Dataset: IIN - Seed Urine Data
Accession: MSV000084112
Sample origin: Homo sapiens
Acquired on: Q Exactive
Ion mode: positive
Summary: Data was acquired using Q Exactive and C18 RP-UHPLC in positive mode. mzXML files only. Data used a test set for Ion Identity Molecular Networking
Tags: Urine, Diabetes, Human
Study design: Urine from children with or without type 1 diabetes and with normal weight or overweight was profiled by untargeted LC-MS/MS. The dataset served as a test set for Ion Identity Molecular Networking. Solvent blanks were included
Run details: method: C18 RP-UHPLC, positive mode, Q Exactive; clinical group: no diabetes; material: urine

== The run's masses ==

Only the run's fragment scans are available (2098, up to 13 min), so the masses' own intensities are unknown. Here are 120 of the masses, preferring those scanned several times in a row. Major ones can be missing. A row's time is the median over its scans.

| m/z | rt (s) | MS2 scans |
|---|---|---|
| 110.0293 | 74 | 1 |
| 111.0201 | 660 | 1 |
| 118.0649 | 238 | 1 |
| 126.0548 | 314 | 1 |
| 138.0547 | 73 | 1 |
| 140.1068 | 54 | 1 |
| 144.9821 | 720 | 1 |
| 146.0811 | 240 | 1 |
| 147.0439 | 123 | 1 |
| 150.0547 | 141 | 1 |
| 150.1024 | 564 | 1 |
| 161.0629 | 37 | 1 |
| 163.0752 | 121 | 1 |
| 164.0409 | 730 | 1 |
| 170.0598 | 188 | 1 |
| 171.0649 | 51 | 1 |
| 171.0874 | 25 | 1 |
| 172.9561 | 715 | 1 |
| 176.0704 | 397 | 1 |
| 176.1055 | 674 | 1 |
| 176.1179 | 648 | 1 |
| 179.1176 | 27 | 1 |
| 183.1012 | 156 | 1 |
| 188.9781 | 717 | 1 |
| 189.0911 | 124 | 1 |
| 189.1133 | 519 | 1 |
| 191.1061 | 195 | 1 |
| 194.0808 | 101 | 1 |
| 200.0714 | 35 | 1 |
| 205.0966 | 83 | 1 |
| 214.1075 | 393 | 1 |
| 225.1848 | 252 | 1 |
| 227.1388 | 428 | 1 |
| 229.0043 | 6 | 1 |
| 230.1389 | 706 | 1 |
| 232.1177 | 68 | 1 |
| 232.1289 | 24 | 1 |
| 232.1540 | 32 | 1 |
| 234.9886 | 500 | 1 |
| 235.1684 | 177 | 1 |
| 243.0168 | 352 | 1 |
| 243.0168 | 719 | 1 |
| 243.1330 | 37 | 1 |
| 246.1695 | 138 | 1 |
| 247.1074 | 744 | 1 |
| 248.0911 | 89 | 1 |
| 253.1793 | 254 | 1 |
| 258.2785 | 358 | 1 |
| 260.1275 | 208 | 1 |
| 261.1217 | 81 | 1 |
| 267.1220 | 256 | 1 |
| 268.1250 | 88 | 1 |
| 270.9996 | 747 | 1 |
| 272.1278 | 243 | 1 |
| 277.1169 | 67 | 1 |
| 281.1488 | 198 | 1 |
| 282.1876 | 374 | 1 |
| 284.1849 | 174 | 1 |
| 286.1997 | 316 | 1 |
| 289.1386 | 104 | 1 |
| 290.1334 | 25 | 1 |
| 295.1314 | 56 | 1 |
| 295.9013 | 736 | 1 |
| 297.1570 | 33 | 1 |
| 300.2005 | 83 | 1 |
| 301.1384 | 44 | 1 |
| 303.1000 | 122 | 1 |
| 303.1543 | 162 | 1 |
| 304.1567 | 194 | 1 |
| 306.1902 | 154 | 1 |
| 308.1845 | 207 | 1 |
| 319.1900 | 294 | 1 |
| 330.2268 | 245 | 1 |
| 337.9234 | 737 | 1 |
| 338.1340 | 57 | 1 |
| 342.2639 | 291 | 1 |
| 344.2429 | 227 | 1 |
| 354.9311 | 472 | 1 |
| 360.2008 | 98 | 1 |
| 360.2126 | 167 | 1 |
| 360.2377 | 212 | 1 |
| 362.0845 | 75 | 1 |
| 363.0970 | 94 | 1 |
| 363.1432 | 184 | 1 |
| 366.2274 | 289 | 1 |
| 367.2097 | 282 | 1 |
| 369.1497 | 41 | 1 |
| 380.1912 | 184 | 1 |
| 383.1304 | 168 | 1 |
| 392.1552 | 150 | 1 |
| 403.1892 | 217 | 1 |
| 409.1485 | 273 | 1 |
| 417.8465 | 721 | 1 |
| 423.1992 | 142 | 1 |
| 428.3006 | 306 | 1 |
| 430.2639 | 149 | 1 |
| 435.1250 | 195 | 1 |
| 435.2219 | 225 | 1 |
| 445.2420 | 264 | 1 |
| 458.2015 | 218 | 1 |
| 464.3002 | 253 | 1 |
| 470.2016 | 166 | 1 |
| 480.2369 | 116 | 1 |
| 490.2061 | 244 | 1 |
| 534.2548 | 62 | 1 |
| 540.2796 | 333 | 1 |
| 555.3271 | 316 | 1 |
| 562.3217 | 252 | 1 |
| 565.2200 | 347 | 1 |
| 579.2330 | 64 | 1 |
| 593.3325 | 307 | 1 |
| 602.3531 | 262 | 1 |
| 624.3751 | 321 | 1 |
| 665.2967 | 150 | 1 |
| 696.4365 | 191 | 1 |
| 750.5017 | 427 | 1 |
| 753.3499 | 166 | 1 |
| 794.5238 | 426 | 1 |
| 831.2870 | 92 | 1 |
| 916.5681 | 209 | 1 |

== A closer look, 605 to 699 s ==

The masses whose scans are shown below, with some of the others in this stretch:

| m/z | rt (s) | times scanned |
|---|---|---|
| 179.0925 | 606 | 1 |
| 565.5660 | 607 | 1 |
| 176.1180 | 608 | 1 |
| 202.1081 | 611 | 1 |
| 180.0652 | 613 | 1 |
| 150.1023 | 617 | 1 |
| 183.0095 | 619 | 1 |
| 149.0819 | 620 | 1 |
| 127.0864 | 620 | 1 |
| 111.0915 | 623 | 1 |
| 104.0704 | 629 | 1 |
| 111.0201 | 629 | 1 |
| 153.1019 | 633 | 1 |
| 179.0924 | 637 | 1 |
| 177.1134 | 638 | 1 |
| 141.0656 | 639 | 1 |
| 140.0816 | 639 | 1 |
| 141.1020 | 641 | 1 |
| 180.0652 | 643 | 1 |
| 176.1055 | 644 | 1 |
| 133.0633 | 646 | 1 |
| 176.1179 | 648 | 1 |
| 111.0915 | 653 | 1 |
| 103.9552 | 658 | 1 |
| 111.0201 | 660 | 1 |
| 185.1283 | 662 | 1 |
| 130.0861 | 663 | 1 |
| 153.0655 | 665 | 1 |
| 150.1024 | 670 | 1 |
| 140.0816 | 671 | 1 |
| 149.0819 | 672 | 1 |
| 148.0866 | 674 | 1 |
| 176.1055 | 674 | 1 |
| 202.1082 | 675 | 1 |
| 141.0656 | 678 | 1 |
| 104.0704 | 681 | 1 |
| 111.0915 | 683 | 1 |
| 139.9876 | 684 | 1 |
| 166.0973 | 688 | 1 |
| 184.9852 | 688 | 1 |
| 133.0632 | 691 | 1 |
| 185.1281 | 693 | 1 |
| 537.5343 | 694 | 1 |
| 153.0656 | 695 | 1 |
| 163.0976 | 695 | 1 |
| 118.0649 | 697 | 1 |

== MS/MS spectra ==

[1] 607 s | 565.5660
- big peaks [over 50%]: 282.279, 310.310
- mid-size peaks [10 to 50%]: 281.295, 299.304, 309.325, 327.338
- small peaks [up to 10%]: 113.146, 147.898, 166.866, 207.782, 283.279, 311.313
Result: Likely N-[2-(hexadecanoylamino)ethyl]octadecanamide, CCCCCCCCCCCCCCCCCC(=O)NCCNC(=O)CCCCCCCCCCCCCCC or a close isomer (C36H72N2O2, [M+H]+).
Fragment ions: 310.310: C20H40NO+; 309.325: C20H41N2+; 282.279: C18H36NO+; 281.295: C18H37N2+

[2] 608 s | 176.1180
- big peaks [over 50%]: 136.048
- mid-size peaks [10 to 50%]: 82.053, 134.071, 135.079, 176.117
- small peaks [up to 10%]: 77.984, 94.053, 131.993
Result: Best ion formula, uncertain: C10H14N3+.

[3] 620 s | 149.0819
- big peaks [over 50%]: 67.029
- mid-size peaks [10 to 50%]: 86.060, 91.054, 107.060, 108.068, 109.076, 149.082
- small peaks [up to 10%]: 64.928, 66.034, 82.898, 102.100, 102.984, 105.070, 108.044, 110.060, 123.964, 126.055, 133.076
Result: Ion formula C7H9N4+; adduct and structure open.
Possible structures for C7H8N4 [M+H]+ (probability): (2,6-dimethylpyrimidin-4-yl)cyanamide, Cc1cc(NC#N)nc(C)n1 44%; (4,6-Dimethylpyrimidin-2-yl)cyanamide, Cc1cc(C)nc(NC#N)n1 12%; 5,7-dimethyl-[1,2,4]triazolo[1,5-a]pyrimidine, Cc1cc(C)n2ncnc2n1 9%; other 35%
Fragment ions: 149.082: precursor; 109.076: C6H9N2+; 108.068: C6H8N2+•; 107.060: C6H7N2+; 67.029: C3H3N2+

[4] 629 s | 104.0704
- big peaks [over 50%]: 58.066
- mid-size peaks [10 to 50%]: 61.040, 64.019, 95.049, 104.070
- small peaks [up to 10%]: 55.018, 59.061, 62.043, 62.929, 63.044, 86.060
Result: Likely formula C4H9NO2 ([M+H]+, ion C4H10NO2+).
Possible structures for C4H9NO2 [M+H]+ (probability): 2-aminobutyric acid, CCC(N)C(=O)O 42%; Dimethylglycine, CN(C)CC(=O)O 8%; other 50%
Fragment ions: 104.070: precursor; 58.066: C3H8N+

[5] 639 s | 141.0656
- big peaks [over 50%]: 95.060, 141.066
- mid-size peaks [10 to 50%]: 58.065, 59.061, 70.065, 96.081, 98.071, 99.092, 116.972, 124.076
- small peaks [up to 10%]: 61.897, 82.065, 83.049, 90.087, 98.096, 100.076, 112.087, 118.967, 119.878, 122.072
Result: Likely formula C6H8N2O2 ([M+H]+, ion C6H9N2O2+).
Possible structures for C6H8N2O2 [M+H]+ (probability): Methylimidazoleacetic acid, Cn1cnc(CC(=O)O)c1 45%; imidazole propionate, O=C(O)CCc1c[nH]cn1 8%; other 47%
Fragment ions: 141.066: precursor; 95.060: C5H7N2+; 83.049: C5H7O+; 82.065: C5H8N+; 70.065: C4H8N+; 59.061: C2H7N2+; 58.065: C3H8N+

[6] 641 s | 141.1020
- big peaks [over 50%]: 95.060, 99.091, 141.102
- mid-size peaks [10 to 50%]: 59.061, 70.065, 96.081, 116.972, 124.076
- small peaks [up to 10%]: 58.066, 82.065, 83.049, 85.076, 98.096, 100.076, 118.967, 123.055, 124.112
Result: Ion formula C7H13N2O+; adduct and structure open.
Fragment ions: 141.102: precursor; 124.076: C7H10NO+; 100.076: C5H10NO+; 99.091: C5H11N2+; 98.096: C6H12N+; 96.081: C6H10N+; 95.060: C5H7N2+; 85.076: C4H9N2+; 83.049: C5H7O+; 82.065: C5H8N+; 70.065: C4H8N+; 59.061: C2H7N2+; 58.066: C3H8N+

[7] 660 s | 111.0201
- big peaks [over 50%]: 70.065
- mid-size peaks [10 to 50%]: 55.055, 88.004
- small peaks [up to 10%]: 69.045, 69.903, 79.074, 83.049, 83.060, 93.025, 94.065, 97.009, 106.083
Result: Unknown.

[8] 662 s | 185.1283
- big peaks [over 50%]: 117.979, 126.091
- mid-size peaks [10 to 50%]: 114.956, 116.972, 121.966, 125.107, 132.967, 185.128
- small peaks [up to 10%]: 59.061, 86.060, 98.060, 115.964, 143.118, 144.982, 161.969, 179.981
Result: Tentatively N-[3-(2-oxopyrrolidin-1-yl)propyl]acetamide, CC(=O)NCCCN1CCCC1=O (C9H16N2O2, [M+H]+). Much of the strong signal is not assigned to this ion.

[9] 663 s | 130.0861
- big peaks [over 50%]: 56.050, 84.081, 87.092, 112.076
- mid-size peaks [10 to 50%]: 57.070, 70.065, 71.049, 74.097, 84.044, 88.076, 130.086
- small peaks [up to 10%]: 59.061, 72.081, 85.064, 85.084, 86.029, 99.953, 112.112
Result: Likely formula C6H11NO2 ([M+H]+, ion C6H12NO2+).
Fragment ions: 130.086: precursor; 112.076: C6H10NO+; 88.076: C4H10NO+; 84.081: C5H10N+; 84.044: C4H6NO+; 74.097: C4H12N+; 71.049: C4H7O+; 70.065: C4H8N+; 57.070: C4H9+; 56.050: C3H6N+

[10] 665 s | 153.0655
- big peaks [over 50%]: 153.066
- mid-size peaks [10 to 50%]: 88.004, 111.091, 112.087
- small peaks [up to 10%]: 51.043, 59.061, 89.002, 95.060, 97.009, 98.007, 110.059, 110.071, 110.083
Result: Ion formula C7H9N2O2+; adduct and structure open. This scan alone may not settle the call.

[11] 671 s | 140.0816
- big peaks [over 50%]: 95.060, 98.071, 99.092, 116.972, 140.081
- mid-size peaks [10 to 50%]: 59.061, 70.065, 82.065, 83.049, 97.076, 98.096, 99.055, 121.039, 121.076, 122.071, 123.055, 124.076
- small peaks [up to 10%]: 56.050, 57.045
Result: Likely formula C6H9N3O ([M+H]+, ion C6H10N3O+).
Fragment ions: 140.081: precursor; 123.055: C6H7N2O+; 122.071: C6H8N3+; 99.055: C4H7N2O+; 98.071: C4H8N3+; 97.076: C5H9N2+; 95.060: C5H7N2+; 83.049: C5H7O+; 82.065: C5H8N+; 70.065: C4H8N+; 59.061: C2H7N2+; 57.045: C2H5N2+; 56.050: C3H6N+

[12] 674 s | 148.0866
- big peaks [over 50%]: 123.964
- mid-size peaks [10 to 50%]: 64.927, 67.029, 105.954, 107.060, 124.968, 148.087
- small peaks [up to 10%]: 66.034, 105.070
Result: Best ion formula, uncertain: C8H10N3+. Much of the strong signal is not assigned to this ion.

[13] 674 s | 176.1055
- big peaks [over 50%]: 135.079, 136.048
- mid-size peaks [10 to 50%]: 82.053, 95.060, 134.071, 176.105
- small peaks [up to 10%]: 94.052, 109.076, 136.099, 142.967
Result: Fragments with one fitting formula: 109.076 C6H9N2+.

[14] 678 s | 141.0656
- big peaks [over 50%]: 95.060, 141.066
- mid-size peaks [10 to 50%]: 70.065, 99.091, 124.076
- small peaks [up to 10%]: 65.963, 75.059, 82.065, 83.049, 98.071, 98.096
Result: Likely formula C6H8N2O2 ([M+H]+, ion C6H9N2O2+).
Possible structures for C6H8N2O2 [M+H]+ (probability): Methylimidazoleacetic acid, Cn1cnc(CC(=O)O)c1 43%; imidazole propionate, O=C(O)CCc1c[nH]cn1 8%; other 49%
Fragment ions: 141.066: precursor; 95.060: C5H7N2+; 83.049: C5H7O+; 82.065: C5H8N+; 70.065: C4H8N+

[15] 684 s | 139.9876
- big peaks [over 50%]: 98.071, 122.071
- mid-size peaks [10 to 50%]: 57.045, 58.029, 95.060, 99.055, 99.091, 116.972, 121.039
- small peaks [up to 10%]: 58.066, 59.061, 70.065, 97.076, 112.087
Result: Unassigned.

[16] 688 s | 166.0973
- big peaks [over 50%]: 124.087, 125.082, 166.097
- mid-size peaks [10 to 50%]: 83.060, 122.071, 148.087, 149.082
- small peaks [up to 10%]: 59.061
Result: Likely formula C8H11N3O ([M+H]+, ion C8H12N3O+).
Possible structures for C8H11N3O [M+H]+ (probability): N-(2,5-dimethylpyrimidin-4-yl)acetamide, CC(=O)Nc1nc(C)ncc1C (in silico) 9%; CC(=O)Nc1cnc(C)nc1C (in silico) 4%; CC(=O)Nc1nc(C)cnc1C (in silico) 4%; other 83%
Fragment ions: 166.097: precursor; 148.087: C8H10N3+; 124.087: C6H10N3+; 122.071: C6H8N3+; 83.060: C4H7N2+; 59.061: C2H7N2+

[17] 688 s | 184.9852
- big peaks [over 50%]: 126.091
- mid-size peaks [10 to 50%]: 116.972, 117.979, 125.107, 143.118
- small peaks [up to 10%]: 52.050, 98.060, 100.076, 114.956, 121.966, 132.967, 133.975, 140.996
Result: Likely inorganic or metal-containing ion.

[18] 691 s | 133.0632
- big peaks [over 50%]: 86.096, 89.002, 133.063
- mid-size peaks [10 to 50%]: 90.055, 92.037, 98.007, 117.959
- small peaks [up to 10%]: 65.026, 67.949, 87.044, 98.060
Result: Not annotated.

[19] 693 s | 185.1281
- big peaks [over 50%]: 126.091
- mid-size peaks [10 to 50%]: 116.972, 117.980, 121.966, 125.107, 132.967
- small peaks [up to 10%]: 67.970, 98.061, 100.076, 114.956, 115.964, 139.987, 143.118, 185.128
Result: Tentatively N-[3-(2-oxopyrrolidin-1-yl)propyl]acetamide, CC(=O)NCCCN1CCCC1=O (C9H16N2O2, [M+H]+). Class: Pyrrolidines.
Possible structures for C9H16N2O2 [M+H]+ (probability): N-[3-(2-oxopyrrolidin-1-yl)propyl]acetamide, CC(=O)NCCCN1CCCC1=O 69%; other 31%
Fragment ions: 185.128: precursor; 143.118: C7H15N2O+; 126.091: C7H12NO+; 125.107: C7H13N2+; 100.076: C5H10NO+; 98.061: C5H8NO+

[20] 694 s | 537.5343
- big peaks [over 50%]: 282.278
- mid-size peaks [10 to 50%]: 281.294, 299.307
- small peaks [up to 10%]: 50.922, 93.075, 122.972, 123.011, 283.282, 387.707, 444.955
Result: [M+H]+ of C34H68N2O2; a weak lead is N-[2-(hexadecanoylamino)ethyl]hexadecanamide, CCCCCCCCCCCCCCCC(=O)NCCNC(=O)CCCCCCCCCCCCCCC or something close to it. Class: Fatty Acyls.
Fragment ions: 299.307: C18H39N2O+; 282.278: C18H36NO+; 281.294: C18H37N2+

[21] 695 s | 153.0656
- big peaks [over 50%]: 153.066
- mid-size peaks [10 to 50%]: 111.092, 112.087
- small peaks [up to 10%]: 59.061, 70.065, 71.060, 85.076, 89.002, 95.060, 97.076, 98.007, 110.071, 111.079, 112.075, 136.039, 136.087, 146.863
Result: Best ion formula, uncertain: C7H9N2O2+. This scan alone may not settle the call.

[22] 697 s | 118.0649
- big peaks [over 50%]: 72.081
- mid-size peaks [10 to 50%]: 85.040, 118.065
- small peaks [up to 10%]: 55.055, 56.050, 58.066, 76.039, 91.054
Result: Ion formula C8H8N+; adduct and structure open. Much of the strong signal is not assigned to this ion.

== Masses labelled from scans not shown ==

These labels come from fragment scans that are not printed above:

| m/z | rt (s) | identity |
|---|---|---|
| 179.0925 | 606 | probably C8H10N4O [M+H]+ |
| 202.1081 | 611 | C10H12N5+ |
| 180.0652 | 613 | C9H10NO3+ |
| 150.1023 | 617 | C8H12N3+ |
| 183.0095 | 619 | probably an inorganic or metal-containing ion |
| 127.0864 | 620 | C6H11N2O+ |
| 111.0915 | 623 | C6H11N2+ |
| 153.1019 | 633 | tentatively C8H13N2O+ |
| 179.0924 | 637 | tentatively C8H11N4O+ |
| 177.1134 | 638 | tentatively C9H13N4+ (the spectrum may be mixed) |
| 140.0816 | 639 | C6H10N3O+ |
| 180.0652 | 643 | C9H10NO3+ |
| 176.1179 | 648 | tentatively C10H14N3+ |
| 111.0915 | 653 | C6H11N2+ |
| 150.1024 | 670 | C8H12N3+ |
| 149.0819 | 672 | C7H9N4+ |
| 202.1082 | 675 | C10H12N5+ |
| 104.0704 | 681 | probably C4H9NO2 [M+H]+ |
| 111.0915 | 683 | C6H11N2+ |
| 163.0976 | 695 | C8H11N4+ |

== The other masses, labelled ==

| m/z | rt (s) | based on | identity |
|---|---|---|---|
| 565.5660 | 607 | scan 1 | likely N-[2-(hexadecanoylamino)ethyl]octadecanamide or an isomer, C36H72N2O2 [M+H]+, usually a lab contaminant |
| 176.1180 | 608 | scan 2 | tentatively C10H14N3+ |
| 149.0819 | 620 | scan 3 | C7H9N4+ |
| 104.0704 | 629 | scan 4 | probably C4H9NO2 [M+H]+ |
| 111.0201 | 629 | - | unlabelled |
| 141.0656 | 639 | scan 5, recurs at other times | probably C6H8N2O2 [M+H]+ (perhaps background, or a peak's tail) |
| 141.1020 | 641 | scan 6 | C7H13N2O+ |
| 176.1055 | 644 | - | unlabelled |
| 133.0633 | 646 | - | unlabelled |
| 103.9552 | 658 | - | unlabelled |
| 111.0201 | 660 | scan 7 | unlabelled |
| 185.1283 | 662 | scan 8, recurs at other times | tentatively N-[3-(2-oxopyrrolidin-1-yl)propyl]acetamide, C9H16N2O2 [M+H]+ (the spectrum may be mixed) (perhaps background, or a peak's tail) |
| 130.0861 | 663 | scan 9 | probably C6H11NO2 [M+H]+ |
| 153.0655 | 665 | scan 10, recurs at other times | probably C7H9N2O2+ (perhaps background, or a peak's tail) |
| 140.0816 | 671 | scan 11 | probably C6H9N3O [M+H]+ |
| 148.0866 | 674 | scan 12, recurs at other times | tentatively C8H10N3+ (the spectrum may be mixed) (perhaps background, or a peak's tail) |
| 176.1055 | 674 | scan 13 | unlabelled |
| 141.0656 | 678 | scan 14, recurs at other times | probably C6H8N2O2 [M+H]+ (perhaps background, or a peak's tail) |
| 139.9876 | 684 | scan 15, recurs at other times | unlabelled (perhaps background, or a peak's tail) |
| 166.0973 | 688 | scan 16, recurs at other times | probably C8H11N3O [M+H]+ (perhaps background, or a peak's tail) |
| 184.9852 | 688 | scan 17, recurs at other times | probably an inorganic or metal-containing ion (perhaps background, or a peak's tail) |
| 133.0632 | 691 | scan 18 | unlabelled |
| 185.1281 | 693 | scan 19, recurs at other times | tentatively N-[3-(2-oxopyrrolidin-1-yl)propyl]acetamide, C9H16N2O2 [M+H]+ (perhaps background, or a peak's tail) |
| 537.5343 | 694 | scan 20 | tentatively N-[2-(hexadecanoylamino)ethyl]hexadecanamide or an isomer, C34H68N2O2 [M+H]+, usually a lab contaminant |
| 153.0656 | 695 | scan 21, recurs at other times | tentatively C7H9N2O2+ (perhaps background, or a peak's tail) |
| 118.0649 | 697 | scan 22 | probably C8H8N+ (the spectrum may be mixed) |